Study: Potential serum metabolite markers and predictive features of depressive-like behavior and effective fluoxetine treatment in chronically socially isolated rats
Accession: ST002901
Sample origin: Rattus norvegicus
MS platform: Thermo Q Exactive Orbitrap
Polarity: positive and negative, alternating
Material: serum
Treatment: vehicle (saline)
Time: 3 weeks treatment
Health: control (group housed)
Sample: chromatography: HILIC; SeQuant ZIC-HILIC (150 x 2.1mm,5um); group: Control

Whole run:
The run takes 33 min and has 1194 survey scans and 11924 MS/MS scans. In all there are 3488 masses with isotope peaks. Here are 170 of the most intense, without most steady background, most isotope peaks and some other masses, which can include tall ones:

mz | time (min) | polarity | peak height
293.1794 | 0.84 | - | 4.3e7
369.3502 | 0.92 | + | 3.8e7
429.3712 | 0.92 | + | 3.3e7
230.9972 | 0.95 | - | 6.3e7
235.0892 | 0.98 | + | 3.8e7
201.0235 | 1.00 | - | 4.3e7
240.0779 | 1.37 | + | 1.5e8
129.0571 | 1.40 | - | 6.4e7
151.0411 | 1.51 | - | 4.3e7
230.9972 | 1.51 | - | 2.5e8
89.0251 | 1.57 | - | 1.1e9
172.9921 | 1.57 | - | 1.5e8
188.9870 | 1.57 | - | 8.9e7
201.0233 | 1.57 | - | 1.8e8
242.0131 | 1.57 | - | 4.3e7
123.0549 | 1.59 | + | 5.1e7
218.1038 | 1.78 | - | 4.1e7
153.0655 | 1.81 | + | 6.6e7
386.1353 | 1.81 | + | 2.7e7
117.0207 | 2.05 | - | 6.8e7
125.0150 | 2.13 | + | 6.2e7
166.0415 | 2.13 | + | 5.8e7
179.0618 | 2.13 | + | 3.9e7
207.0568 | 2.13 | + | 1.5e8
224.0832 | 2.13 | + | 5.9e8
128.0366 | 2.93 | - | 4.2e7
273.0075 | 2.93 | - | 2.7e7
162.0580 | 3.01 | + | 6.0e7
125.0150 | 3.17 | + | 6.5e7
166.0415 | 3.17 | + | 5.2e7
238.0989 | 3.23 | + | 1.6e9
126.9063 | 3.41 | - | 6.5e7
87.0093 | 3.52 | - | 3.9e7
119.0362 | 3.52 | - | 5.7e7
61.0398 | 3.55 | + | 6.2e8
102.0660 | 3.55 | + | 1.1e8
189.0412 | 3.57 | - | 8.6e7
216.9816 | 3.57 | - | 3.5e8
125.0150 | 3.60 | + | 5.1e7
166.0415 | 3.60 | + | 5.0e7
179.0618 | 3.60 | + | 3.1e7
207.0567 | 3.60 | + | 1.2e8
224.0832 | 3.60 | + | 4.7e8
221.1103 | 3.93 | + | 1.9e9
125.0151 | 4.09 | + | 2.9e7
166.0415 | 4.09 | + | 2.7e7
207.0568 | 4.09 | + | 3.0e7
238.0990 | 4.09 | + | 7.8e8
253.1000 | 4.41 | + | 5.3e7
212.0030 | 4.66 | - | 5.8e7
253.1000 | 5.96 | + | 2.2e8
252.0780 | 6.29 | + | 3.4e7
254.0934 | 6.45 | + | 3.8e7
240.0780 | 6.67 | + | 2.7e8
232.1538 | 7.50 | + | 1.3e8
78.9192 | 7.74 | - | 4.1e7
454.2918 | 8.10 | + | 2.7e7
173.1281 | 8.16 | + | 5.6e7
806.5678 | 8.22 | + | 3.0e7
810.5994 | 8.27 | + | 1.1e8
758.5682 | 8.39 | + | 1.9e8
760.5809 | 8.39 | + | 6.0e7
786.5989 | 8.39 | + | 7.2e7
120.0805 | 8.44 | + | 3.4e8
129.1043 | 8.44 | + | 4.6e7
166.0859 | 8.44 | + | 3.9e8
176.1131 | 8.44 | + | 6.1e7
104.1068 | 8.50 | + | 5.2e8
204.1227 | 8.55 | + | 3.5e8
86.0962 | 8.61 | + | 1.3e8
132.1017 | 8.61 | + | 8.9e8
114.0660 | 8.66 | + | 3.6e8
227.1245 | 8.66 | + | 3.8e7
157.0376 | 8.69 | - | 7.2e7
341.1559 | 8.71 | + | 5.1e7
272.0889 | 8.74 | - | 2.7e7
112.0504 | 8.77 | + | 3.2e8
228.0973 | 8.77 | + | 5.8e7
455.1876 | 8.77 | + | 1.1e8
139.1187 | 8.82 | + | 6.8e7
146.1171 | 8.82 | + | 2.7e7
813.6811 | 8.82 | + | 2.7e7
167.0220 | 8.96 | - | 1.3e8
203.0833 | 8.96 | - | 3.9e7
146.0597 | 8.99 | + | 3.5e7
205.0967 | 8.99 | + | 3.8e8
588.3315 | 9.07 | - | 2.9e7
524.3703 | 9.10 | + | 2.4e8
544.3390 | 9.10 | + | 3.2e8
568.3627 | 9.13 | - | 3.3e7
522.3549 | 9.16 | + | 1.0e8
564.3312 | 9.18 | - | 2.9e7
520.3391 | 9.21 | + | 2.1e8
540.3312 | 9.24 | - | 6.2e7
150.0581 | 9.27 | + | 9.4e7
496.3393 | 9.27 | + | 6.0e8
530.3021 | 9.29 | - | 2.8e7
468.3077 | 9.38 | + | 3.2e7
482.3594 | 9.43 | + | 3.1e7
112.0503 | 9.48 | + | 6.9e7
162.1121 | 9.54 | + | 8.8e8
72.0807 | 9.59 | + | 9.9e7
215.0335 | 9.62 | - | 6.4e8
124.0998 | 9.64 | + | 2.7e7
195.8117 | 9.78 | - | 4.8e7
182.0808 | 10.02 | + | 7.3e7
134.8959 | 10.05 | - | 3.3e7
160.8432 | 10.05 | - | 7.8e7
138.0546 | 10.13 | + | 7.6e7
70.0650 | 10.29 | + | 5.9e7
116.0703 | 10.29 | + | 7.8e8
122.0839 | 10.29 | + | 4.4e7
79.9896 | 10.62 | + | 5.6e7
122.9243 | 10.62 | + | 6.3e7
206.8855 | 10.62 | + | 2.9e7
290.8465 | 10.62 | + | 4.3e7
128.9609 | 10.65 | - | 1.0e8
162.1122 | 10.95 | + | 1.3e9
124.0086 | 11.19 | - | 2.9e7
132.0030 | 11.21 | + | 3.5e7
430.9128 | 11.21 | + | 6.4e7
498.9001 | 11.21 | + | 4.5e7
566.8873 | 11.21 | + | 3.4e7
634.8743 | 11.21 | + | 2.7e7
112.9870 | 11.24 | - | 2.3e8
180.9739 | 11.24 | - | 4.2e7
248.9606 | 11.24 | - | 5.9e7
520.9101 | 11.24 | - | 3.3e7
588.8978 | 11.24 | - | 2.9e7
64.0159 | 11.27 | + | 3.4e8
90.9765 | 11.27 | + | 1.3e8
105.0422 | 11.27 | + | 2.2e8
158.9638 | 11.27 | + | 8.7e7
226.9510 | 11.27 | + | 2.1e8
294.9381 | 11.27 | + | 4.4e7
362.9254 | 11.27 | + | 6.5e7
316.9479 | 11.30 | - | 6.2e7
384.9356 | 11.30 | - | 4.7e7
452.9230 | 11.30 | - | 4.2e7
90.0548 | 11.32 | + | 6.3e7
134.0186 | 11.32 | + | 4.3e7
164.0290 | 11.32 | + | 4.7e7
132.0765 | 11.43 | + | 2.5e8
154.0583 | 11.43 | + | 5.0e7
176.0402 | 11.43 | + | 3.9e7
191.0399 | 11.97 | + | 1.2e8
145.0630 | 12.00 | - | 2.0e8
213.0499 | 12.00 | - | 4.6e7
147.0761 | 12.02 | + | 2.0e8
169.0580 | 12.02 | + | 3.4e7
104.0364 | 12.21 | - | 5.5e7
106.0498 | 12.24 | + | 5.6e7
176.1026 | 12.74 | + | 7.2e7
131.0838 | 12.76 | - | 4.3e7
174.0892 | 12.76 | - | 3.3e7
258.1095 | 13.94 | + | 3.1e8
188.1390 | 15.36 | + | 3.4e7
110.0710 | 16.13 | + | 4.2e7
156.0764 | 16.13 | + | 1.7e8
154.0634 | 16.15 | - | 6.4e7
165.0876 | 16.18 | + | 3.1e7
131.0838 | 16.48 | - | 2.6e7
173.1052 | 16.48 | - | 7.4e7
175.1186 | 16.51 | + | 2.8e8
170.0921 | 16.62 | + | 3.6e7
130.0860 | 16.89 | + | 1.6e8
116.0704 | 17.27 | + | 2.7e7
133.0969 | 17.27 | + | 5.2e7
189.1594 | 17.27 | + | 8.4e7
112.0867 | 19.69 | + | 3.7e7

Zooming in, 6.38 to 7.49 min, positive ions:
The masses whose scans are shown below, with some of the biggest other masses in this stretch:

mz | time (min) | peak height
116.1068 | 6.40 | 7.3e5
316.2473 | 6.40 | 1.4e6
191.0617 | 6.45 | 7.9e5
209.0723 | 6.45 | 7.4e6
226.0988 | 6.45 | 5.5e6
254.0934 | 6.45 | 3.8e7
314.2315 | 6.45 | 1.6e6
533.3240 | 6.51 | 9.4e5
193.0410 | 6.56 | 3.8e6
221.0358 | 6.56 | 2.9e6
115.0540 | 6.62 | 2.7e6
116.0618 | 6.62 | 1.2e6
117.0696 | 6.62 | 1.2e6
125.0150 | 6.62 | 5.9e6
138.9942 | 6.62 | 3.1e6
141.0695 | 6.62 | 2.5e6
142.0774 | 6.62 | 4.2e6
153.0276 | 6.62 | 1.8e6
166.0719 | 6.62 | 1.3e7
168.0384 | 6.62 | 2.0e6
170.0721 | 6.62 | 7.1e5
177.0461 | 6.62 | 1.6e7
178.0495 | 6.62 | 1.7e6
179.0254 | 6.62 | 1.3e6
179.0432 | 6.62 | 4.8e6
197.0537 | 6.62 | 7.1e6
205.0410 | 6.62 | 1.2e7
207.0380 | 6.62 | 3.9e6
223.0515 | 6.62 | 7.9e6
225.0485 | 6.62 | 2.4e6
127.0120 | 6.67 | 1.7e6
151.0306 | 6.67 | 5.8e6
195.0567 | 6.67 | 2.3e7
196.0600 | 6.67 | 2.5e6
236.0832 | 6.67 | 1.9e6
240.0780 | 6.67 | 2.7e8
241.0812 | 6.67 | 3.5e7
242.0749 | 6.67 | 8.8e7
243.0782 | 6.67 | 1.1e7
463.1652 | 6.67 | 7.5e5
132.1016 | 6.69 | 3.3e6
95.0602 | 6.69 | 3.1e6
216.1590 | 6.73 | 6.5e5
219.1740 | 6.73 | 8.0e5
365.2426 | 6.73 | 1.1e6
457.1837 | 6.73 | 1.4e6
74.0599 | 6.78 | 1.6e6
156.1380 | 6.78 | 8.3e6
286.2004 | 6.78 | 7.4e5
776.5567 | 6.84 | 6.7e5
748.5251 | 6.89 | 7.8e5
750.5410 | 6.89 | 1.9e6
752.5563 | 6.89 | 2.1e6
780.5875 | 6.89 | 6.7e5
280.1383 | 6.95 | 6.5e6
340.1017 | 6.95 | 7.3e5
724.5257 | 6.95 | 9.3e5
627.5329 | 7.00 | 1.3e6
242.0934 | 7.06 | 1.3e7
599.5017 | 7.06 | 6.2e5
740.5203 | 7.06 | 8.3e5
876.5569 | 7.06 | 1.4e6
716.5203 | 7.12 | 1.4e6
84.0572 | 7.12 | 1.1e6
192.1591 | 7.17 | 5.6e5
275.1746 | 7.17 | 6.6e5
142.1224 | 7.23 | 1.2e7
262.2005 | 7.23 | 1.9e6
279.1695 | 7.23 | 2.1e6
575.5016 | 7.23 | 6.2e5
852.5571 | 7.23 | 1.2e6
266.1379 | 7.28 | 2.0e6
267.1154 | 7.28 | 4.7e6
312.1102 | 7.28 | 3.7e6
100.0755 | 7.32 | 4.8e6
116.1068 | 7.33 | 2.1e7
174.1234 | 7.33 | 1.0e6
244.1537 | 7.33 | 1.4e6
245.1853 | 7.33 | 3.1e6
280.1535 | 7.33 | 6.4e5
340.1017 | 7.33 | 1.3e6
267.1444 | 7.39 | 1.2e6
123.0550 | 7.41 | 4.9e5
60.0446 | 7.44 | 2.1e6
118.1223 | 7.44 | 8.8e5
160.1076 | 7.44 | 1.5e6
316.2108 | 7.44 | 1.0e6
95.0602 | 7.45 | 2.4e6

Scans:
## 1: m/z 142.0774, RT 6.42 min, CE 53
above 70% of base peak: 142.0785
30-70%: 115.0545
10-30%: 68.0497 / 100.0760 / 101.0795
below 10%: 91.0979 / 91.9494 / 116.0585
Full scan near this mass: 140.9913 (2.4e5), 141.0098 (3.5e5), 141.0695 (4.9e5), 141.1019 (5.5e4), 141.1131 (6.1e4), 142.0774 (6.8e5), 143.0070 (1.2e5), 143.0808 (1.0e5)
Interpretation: Tentative formulas, best first: C6H9FN3+, score 1.00.

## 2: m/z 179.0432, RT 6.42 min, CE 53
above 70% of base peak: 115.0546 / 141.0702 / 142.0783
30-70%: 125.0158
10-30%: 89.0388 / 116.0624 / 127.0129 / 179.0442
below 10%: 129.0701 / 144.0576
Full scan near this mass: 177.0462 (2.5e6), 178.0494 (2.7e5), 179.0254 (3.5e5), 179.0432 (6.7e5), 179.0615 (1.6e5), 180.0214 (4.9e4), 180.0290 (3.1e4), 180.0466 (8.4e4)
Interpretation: The ion is C11H10Cl+. What was isolated is the M+2 isotope of that ion. (p = 0.91)

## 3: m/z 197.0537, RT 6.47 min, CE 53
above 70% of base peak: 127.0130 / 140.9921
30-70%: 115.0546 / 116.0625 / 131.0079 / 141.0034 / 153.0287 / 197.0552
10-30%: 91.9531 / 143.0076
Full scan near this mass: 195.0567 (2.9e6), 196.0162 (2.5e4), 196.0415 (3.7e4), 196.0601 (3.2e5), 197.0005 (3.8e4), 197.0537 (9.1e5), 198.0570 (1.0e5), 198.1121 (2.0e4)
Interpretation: The ion is C11H12ClO+. What was isolated is the M+2 isotope of that ion.

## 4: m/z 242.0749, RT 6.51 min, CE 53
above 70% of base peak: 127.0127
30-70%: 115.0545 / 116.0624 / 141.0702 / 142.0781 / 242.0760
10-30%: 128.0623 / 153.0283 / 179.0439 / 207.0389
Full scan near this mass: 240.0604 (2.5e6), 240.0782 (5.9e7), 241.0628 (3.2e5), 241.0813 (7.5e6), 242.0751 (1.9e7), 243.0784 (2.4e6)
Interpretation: The ion is C12H15ClNO2+. What was isolated is the M+2 isotope of that ion. (p = 0.97)

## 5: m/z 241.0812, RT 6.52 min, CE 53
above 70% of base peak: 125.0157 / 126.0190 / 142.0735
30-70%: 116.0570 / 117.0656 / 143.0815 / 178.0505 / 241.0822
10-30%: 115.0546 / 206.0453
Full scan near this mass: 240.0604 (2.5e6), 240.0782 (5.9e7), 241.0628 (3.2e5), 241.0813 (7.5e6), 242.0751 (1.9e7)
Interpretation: The ion is C12H15ClNO2+. What was isolated is the M+1 isotope of that ion.

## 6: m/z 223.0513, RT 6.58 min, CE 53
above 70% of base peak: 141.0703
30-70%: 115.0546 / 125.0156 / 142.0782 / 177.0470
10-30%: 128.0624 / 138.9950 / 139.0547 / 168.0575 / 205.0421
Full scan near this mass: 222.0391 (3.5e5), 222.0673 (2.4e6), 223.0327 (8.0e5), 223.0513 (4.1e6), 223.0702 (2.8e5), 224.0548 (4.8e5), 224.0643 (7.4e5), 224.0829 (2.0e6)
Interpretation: Likely formula C12H11ClO2 ([M+H]+, ion C12H12ClO2+). (p = 0.82).
Peaks: 115.0546 = C9H7+ (C3H5ClO2 lost); 125.0156 = C7H6Cl+ (C5H6O2 lost); 128.0624 = C10H8+•; 138.9950 = C7H4ClO+ (C5H8O lost); 139.0547 = C11H7+; 141.0703 = C11H9+ (CH3ClO2 lost); 142.0782 = C11H10+•; 177.0470 = C11H10Cl+ (CH2O2 lost); 205.0421 = C12H10ClO+ (H2O lost)

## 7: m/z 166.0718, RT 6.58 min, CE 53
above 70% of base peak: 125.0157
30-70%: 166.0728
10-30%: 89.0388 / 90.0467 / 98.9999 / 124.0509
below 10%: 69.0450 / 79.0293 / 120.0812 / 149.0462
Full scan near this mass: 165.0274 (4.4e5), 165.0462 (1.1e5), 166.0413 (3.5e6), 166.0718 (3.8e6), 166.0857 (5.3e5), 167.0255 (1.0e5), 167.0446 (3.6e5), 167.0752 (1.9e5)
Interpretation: Likely formula C6H7N5O ([M+H]+, ion C6H8N5O+). Some main peaks are unassigned, so the spectrum may be mixed. The spectrum may be mixed.

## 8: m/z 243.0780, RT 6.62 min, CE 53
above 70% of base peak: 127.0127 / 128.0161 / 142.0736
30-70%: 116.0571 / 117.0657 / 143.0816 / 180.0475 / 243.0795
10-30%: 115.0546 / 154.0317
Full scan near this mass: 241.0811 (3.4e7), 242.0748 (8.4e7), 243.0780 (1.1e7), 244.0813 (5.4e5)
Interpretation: Unknown.

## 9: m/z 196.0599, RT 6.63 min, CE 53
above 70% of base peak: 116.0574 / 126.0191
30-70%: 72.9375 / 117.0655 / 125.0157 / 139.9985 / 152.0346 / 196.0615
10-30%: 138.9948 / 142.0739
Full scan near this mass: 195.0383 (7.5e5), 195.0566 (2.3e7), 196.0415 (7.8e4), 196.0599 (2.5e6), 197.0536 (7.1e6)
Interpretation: The ion is C11H12ClO+. What was isolated is the M+1 isotope of that ion.

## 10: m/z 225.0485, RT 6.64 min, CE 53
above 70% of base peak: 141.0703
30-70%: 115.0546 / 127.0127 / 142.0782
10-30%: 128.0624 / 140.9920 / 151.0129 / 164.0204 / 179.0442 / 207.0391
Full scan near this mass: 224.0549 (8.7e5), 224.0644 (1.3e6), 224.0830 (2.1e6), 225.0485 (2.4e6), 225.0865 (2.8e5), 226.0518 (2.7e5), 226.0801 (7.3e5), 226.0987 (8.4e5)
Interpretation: Likely formula C12H11ClO2 ([M+H]+, ion C12H12ClO2+). What was isolated is the M+2 isotope of that ion. (p = 0.78)

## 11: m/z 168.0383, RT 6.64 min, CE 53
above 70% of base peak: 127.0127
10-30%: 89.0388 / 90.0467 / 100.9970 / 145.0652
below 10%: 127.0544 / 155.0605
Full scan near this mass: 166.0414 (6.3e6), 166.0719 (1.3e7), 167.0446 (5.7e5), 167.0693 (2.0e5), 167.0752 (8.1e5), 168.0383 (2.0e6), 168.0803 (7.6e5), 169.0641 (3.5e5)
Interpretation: The ion is C9H9ClN+. What was isolated is the M+2 isotope of that ion.

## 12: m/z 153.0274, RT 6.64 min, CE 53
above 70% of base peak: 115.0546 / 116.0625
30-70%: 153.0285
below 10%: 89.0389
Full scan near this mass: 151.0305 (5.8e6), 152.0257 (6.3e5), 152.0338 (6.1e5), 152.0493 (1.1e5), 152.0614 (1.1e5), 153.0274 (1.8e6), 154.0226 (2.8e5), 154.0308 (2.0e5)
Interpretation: The ion is C9H8Cl+. What was isolated is the M+2 isotope of that ion. (p = 0.92)

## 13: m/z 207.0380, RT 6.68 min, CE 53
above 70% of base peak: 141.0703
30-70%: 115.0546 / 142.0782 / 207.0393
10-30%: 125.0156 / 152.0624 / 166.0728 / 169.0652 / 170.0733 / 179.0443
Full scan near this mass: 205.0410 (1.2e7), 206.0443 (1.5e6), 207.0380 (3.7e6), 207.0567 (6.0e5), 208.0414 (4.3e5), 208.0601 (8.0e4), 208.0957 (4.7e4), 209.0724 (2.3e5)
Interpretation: Reads as calcium adduct ion (CaC9H13NS+). (p = 0.53)

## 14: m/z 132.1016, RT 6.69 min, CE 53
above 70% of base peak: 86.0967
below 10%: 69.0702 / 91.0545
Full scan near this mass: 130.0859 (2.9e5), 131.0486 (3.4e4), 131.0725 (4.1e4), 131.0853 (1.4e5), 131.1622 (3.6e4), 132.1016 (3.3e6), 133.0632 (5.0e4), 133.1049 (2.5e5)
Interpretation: Tentatively Leucine, CC(C)CC(N)C(=O)O or a related isomer (C6H13NO2, [M+H]+). (p = 0.54). Class: Carboxylic acids and derivatives.
Structure candidates for C6H13NO2 [M+H]+, most likely first: 27% Leucine, CC(C)CC(N)C(=O)O; 9% Isoleucine, CCC(C)C(N)C(=O)O; 64% not listed
Peaks: 69.0702 = C5H9+ (CH5NO2 lost); 86.0967 = C5H12N+ (CH2O2 lost)

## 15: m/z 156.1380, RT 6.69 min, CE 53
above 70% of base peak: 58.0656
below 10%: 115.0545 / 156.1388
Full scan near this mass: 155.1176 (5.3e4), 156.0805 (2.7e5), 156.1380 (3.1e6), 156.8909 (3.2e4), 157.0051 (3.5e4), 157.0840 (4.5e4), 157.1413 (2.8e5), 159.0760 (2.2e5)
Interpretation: [M+H]+ of C9H17NO, probably Triacetonamine, CC1(C)CC(=O)CC(C)(C)N1. (p = 0.85). Class: Piperidines.
Structure candidates for C9H17NO [M+H]+, most likely first: 85% Triacetonamine, CC1(C)CC(=O)CC(C)(C)N1; 15% not listed
Peaks: 58.0656 = C3H8N+ (C6H10O lost); 156.1388 = precursor

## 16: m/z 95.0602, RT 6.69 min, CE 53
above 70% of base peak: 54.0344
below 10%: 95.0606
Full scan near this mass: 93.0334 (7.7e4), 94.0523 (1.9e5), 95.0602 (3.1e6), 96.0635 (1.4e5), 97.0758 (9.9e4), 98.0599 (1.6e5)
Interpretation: The ion is C5H7N2+. (p = 1.00).
Peaks: 54.0344 = C3H4N+ (C2H3N lost); 95.0606 = precursor

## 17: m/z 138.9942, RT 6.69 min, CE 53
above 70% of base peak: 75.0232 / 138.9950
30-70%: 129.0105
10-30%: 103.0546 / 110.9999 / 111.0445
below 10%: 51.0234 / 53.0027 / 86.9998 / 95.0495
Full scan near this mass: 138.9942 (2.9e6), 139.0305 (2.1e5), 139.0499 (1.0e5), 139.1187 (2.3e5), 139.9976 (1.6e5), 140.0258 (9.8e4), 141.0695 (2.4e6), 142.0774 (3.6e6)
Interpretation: Appears at about the same time as scan 6, which has this ion among its fragments, so it may be a piece formed before the scan. Without that clue: Ion formula probably C7H4ClO+. (p = 0.87).
Peaks: 51.0234 = C4H3+ (C3HClO lost); 53.0027 = C3HO+ (C4H3Cl lost); 110.9999 = C6H4Cl+ (CO lost); 138.9950 = precursor

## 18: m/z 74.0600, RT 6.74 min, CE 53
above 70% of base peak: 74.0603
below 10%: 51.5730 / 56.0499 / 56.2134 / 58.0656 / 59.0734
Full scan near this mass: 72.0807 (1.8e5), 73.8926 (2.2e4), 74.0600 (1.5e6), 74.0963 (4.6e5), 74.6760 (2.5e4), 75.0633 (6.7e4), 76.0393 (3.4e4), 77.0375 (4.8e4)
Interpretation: Likely formula C3H7NO ([M+H]+, ion C3H8NO+).

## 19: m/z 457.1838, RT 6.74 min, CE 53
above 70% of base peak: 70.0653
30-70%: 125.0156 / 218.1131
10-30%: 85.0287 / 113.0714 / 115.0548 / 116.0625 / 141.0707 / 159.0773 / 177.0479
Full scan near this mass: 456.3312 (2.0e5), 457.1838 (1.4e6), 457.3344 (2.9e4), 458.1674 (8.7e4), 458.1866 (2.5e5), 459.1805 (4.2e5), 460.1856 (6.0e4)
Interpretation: No confident match or formula.

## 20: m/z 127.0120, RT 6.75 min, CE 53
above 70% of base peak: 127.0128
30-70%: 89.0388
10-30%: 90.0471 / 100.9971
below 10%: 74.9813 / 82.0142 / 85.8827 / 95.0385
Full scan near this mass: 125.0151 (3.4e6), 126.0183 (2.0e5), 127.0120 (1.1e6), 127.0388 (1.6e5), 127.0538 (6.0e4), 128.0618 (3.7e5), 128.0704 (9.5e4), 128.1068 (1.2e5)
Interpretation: Ion formula probably C7H6Cl+. What was isolated is the M+2 isotope of that ion.

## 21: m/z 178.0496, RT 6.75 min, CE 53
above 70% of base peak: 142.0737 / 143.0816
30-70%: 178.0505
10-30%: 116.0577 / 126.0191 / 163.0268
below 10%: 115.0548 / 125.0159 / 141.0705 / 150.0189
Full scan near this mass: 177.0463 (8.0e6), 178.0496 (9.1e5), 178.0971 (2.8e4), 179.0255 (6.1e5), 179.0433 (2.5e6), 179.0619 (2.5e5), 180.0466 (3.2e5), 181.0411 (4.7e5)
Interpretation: The ion is C11H10Cl+. What was isolated is the M+1 isotope of that ion.

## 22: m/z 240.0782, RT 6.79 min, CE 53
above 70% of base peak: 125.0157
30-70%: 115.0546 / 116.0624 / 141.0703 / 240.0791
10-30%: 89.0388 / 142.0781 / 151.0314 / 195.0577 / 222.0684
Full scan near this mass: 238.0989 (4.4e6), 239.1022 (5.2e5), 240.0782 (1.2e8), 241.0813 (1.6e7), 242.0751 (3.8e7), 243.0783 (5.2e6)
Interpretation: This mass peaks at the same time as that of scan 6, and together they fit one molecule, C12H11ClO2, as [M+H]+ there and [M+NH4]+ here. From this scan alone: [M+H]+ of C12H14ClNO2, probably Hydroxynorketamine, NC1(c2ccccc2Cl)CCCC(O)C1=O. (p = 0.72). Class: Benzene and substituted derivatives.
Structure candidates for C12H14ClNO2 [M+H]+, most likely first: 72% Hydroxynorketamine, NC1(c2ccccc2Cl)CCCC(O)C1=O; 28% not listed
Peaks: 89.0388 = C7H5+ (C5H10ClNO2 lost); 115.0546 = C9H7+ (C3H8ClNO2 lost); 116.0624 = C9H8+•; 125.0157 = C7H6Cl+ chlorobenzyl; 141.0703 = C11H9+; 142.0781 = C11H10+•; 151.0314 = C9H8Cl+ (C3H7NO2 lost); 195.0577 = C11H12ClO+ (CH3NO lost); 222.0684 = C12H13ClNO+ (H2O lost); 240.0791 = precursor

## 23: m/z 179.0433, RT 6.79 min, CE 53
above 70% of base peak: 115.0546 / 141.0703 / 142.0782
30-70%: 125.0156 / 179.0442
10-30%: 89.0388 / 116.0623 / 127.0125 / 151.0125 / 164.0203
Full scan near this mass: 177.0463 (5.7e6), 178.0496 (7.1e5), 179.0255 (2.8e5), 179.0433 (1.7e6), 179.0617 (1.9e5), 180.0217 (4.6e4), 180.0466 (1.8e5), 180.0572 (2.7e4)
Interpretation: The ion is C11H10Cl+. What was isolated is the M+2 isotope of that ion. (p = 0.95)

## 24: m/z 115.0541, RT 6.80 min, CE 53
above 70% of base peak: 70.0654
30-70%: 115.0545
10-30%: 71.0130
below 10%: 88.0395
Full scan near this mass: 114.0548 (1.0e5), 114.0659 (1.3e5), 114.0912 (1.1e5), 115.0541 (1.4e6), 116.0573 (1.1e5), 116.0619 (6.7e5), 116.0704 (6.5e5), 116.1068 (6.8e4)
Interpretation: Unknown.

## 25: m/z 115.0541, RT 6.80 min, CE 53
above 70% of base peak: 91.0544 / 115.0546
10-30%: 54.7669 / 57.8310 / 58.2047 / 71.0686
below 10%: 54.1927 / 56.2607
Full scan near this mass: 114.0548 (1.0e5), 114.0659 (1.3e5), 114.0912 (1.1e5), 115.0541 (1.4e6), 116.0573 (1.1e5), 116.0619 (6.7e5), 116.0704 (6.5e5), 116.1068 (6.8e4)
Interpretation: The ion is C9H7+. May be an in-source fragment.

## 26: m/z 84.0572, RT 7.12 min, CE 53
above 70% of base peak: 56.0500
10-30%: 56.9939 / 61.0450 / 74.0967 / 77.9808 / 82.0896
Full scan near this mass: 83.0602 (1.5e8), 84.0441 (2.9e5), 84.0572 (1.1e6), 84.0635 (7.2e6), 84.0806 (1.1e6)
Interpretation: Not annotated. The spectrum may be mixed.

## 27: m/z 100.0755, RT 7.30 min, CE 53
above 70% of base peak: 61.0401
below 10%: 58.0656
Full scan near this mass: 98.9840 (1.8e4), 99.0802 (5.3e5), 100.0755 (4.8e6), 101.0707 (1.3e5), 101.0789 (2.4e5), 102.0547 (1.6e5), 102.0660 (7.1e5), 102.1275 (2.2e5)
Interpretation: Ion formula probably C5H10NO+. A better scan would help confirm this. Some main peaks are unassigned, so the spectrum may be mixed.

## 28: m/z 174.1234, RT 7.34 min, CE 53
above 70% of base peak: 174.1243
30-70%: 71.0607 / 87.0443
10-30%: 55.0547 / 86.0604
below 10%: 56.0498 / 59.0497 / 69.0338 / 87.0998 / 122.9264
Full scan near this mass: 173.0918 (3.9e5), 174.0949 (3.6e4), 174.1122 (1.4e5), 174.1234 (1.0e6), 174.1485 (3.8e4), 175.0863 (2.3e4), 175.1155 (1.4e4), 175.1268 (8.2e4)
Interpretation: Likely formula C7H15N3O2 ([M+H]+, ion C7H16N3O2+). (p = 0.86).
Structure candidates for C7H15N3O2 [M+H]+, most likely first: 8% 4-[[amino(dimethylamino)methylidene]amino]butanoic acid, CN(C)C(N)=NCCCC(=O)O; 7% CN=C(NC)NCCCC(=O)O (in silico); 85% not listed
Peaks: 55.0547 = C4H7+ (C3H9N3O2 lost); 56.0498 = C3H6N+ (C4H10N2O2 lost); 59.0497 = C3H7O+ (C4H9N3O lost); 69.0338 = C4H5O+ (C3H11N3O lost); 71.0607 = C3H7N2+ (C4H9NO2 lost); 86.0604 = C4H8NO+ (C3H8N2O lost); 87.0443 = C4H7O2+ (C3H9N3 lost); 174.1243 = precursor

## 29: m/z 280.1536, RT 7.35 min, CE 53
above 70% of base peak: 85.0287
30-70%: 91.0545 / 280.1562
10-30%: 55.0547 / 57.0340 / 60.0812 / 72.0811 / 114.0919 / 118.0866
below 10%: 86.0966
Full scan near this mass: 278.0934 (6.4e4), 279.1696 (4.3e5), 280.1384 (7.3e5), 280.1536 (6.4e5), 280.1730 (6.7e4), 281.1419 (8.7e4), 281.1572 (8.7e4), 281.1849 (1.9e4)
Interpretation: The ion is C15H22NO4+. A better scan would help confirm this. (p = 0.98) The spectrum may be mixed.
Peaks: 55.0547 = C4H7+; 57.0340 = C3H5O+; 60.0812 = C3H10N+; 72.0811 = C4H10N+; 85.0287 = C4H5O2+ (C11H17NO2 lost); 86.0966 = C5H12N+ (C10H10O4 lost); 91.0545 = C7H7+ (C8H15NO4 lost); 114.0919 = C6H12NO+ (C9H10O3 lost); 118.0866 = C5H12NO2+ (C10H10O2 lost); 280.1562 = precursor

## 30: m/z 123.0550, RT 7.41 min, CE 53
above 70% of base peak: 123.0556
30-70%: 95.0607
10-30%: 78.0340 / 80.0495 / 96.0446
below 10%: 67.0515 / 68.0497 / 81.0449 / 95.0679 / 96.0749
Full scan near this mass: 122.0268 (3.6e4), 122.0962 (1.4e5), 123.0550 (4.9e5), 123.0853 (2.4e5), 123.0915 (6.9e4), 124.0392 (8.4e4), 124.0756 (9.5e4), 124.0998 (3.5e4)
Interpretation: The ion is C6H7N2O+. (p = 1.00).
Peaks: 68.0497 = C4H6N+ (C2HNO lost); 78.0340 = C5H4N+ (CH3NO lost); 80.0495 = C5H6N+ (HNCO lost); 81.0449 = C4H5N2+ (C2H2O lost); 95.0607 = C5H7N2+ (CO lost); 96.0446 = C5H6NO+ (HCN lost); 123.0556 = precursor

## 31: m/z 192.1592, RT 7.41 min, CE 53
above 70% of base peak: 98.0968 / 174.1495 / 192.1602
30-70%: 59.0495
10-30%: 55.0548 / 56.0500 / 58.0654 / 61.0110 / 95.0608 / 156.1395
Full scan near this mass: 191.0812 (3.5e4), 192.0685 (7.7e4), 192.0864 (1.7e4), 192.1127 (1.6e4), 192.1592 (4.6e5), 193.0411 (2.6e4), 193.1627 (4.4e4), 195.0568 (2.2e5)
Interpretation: C9H21NO3, [M+H]+: Triisopropanolamine or an isomer (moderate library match). CC(O)CN(CC(C)O)CC(C)O.
Peaks: 55.0548 = C4H7+; 56.0500 = C3H6N+; 58.0654 = C3H8N+ (C6H14O3 lost); 59.0495 = C3H7O+ (C6H15NO2 lost); 98.0968 = C6H12N+; 156.1395 = C9H18NO+ (2 H2O lost); 174.1495 = C9H20NO2+ (H2O lost); 192.1602 = precursor

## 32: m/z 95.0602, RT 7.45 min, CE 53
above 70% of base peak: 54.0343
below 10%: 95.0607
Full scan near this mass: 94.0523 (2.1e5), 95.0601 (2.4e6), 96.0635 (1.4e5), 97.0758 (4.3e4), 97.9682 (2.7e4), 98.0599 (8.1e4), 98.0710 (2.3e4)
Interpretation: The ion is C5H7N2+. (p = 0.97).
Peaks: 54.0343 = C3H4N+ (C2H3N lost); 95.0607 = precursor

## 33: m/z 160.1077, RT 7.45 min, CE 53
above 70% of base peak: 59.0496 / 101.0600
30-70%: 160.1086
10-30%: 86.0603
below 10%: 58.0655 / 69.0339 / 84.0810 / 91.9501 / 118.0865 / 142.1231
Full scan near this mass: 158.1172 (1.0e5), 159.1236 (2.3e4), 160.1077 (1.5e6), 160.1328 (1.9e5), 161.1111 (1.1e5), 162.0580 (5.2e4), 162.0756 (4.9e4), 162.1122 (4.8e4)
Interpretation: Likely formula C6H13N3O2 ([M+H]+, ion C6H14N3O2+). (p = 0.99). Class: Carboxylic acids and derivatives.
Structure candidates for C6H13N3O2 [M+H]+, most likely first: 49% Guanidinobutyric acid methyl ester, COC(=O)CCCNC(=N)N; 51% not listed
Peaks: 58.0655 = C3H8N+ (C3H6N2O2 lost); 59.0496 = C3H7O+ (C3H7N3O lost); 69.0339 = C4H5O+ (C2H9N3O lost); 84.0810 = C5H10N+ (CH4N2O2 lost); 86.0603 = C4H8NO+ (C2H6N2O lost); 101.0600 = C5H9O2+ (CH5N3 lost); 118.0865 = C5H12NO2+ (CH2N2 lost); 160.1086 = precursor

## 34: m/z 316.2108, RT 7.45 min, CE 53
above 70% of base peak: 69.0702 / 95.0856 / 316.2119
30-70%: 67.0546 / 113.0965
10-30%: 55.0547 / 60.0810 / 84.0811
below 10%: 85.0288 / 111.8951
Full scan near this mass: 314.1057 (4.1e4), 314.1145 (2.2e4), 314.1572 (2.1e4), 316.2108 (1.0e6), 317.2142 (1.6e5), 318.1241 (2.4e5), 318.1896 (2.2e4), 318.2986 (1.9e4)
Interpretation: The ion is C16H30NO5+. (p = 0.99).
Peaks: 55.0547 = C4H7+; 60.0810 = C3H10N+; 67.0546 = C5H7+; 69.0702 = C5H9+; 84.0811 = C5H10N+; 85.0288 = C4H5O2+; 95.0856 = C7H11+; 113.0965 = C7H13O+; 316.2119 = precursor

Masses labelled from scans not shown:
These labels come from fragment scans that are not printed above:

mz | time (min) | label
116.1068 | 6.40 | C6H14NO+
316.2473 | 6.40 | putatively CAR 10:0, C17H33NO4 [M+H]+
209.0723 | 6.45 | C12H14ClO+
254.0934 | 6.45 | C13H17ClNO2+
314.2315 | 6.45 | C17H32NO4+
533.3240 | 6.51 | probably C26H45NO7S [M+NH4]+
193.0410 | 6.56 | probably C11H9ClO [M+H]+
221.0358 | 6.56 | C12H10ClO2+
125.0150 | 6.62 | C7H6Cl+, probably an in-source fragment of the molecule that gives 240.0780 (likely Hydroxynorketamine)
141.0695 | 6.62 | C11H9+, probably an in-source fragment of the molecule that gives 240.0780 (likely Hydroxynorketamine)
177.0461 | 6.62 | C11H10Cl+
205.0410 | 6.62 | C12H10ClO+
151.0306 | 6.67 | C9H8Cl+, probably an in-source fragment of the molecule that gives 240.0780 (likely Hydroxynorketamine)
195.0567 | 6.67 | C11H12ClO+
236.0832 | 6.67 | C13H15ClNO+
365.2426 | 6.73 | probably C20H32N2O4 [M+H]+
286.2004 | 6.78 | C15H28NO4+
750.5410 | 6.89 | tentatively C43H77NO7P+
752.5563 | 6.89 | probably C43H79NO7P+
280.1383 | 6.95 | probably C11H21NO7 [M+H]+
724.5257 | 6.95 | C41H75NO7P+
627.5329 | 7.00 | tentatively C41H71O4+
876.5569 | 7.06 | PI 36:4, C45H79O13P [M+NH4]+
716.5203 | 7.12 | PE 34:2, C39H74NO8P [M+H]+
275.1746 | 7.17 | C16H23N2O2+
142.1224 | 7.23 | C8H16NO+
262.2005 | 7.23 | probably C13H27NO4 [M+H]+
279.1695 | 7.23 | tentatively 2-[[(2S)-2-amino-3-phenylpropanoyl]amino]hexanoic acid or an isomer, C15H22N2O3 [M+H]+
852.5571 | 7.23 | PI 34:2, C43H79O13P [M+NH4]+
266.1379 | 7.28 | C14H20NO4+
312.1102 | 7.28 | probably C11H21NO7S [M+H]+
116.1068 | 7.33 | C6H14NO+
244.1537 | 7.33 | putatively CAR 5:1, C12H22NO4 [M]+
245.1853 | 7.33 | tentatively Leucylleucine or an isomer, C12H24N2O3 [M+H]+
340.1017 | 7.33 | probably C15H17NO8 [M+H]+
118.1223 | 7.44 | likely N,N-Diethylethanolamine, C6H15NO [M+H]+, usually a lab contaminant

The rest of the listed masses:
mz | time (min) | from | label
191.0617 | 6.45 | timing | probably [M+H-H2O]+ of the molecule that gives 209.0723 (C12H13ClO)
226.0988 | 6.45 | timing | probably [M+NH4]+ of the molecule that gives 209.0723 (C12H13ClO)
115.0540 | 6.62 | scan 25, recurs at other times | probably C9H7+ (perhaps background, or a peak's tail)
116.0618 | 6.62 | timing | probably an in-source fragment of the molecule that gives 240.0780 (likely Hydroxynorketamine)
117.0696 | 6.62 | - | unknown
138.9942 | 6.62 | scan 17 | tentatively C7H4ClO+
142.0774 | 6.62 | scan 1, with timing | probably an in-source fragment of the molecule that gives 240.0780 (likely Hydroxynorketamine)
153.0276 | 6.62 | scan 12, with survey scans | probably an isotope peak of 151.0306
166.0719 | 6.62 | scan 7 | probably C6H7N5O [M+H]+ (the spectrum may be mixed)
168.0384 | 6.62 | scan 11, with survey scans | probably an isotope peak of 166.0414
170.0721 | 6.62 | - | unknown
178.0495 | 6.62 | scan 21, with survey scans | probably an isotope peak of 177.0461
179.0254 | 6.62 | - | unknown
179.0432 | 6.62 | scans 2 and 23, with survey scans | probably an isotope peak of 177.0461
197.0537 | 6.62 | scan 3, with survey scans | probably an isotope peak of 195.0567
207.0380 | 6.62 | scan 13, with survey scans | probably an isotope peak of 205.0410
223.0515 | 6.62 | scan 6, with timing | probably [M+H-NH3]+ of the molecule that gives 240.0780 (likely Hydroxynorketamine)
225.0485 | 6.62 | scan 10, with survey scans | probably an isotope peak of 223.0515
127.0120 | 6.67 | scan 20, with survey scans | probably an isotope peak of 125.0150
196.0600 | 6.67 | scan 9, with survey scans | probably an isotope peak of 195.0567
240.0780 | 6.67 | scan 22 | likely Hydroxynorketamine, C12H14ClNO2 [M+H]+
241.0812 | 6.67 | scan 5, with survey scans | probably an isotope peak of 240.0780
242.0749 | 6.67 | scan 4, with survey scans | probably an isotope peak of 240.0780
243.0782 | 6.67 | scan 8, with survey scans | probably an isotope peak of 240.0780
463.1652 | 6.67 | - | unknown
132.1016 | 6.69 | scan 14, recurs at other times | tentatively Leucine or an isomer, C6H13NO2 [M+H]+ (perhaps background, or a peak's tail)
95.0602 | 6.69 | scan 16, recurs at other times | C5H7N2+ (perhaps background, or a peak's tail)
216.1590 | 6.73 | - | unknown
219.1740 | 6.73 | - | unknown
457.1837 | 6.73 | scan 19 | unknown
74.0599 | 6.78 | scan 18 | probably C3H7NO [M+H]+
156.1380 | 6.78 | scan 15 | likely Triacetonamine, C9H17NO [M+H]+, usually a lab contaminant
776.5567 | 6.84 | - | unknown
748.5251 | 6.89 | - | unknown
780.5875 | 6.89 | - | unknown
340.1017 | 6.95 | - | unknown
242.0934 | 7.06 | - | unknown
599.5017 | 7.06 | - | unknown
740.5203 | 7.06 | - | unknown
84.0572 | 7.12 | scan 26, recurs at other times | unknown (perhaps background, or a peak's tail)
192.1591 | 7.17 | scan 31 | tentatively Triisopropanolamine or an isomer, C9H21NO3 [M+H]+, usually a lab contaminant
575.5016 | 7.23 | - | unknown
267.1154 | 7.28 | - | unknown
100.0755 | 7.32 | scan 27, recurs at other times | tentatively C5H10NO+ (the spectrum may be mixed) (perhaps background, or a peak's tail)
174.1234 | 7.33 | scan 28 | probably C7H15N3O2 [M+H]+
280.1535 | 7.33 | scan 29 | probably C15H22NO4+ (the spectrum may be mixed)
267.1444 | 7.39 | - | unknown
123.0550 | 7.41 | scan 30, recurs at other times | C6H7N2O+ (perhaps background, or a peak's tail)
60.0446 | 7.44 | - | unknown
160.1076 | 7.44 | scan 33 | probably C6H13N3O2 [M+H]+
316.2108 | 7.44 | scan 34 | C16H30NO5+
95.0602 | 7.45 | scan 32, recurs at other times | C5H7N2+ (perhaps background, or a peak's tail)

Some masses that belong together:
- At 6.45 min, 3 masses probably come from one molecule, C12H13ClO: 209.0723 [M+H]+, 226.0988 [M+NH4]+ and 191.0617 [M+H-H2O]+.
- At 6.67 min, 7 masses probably come from one molecule, likely Hydroxynorketamine (C12H14ClNO2): 240.0780 [M+H]+, 223.0515 [M+H-NH3]+, 116.0618 fragment, 125.0150 fragment, 141.0695 fragment, 142.0774 fragment and 151.0306 fragment.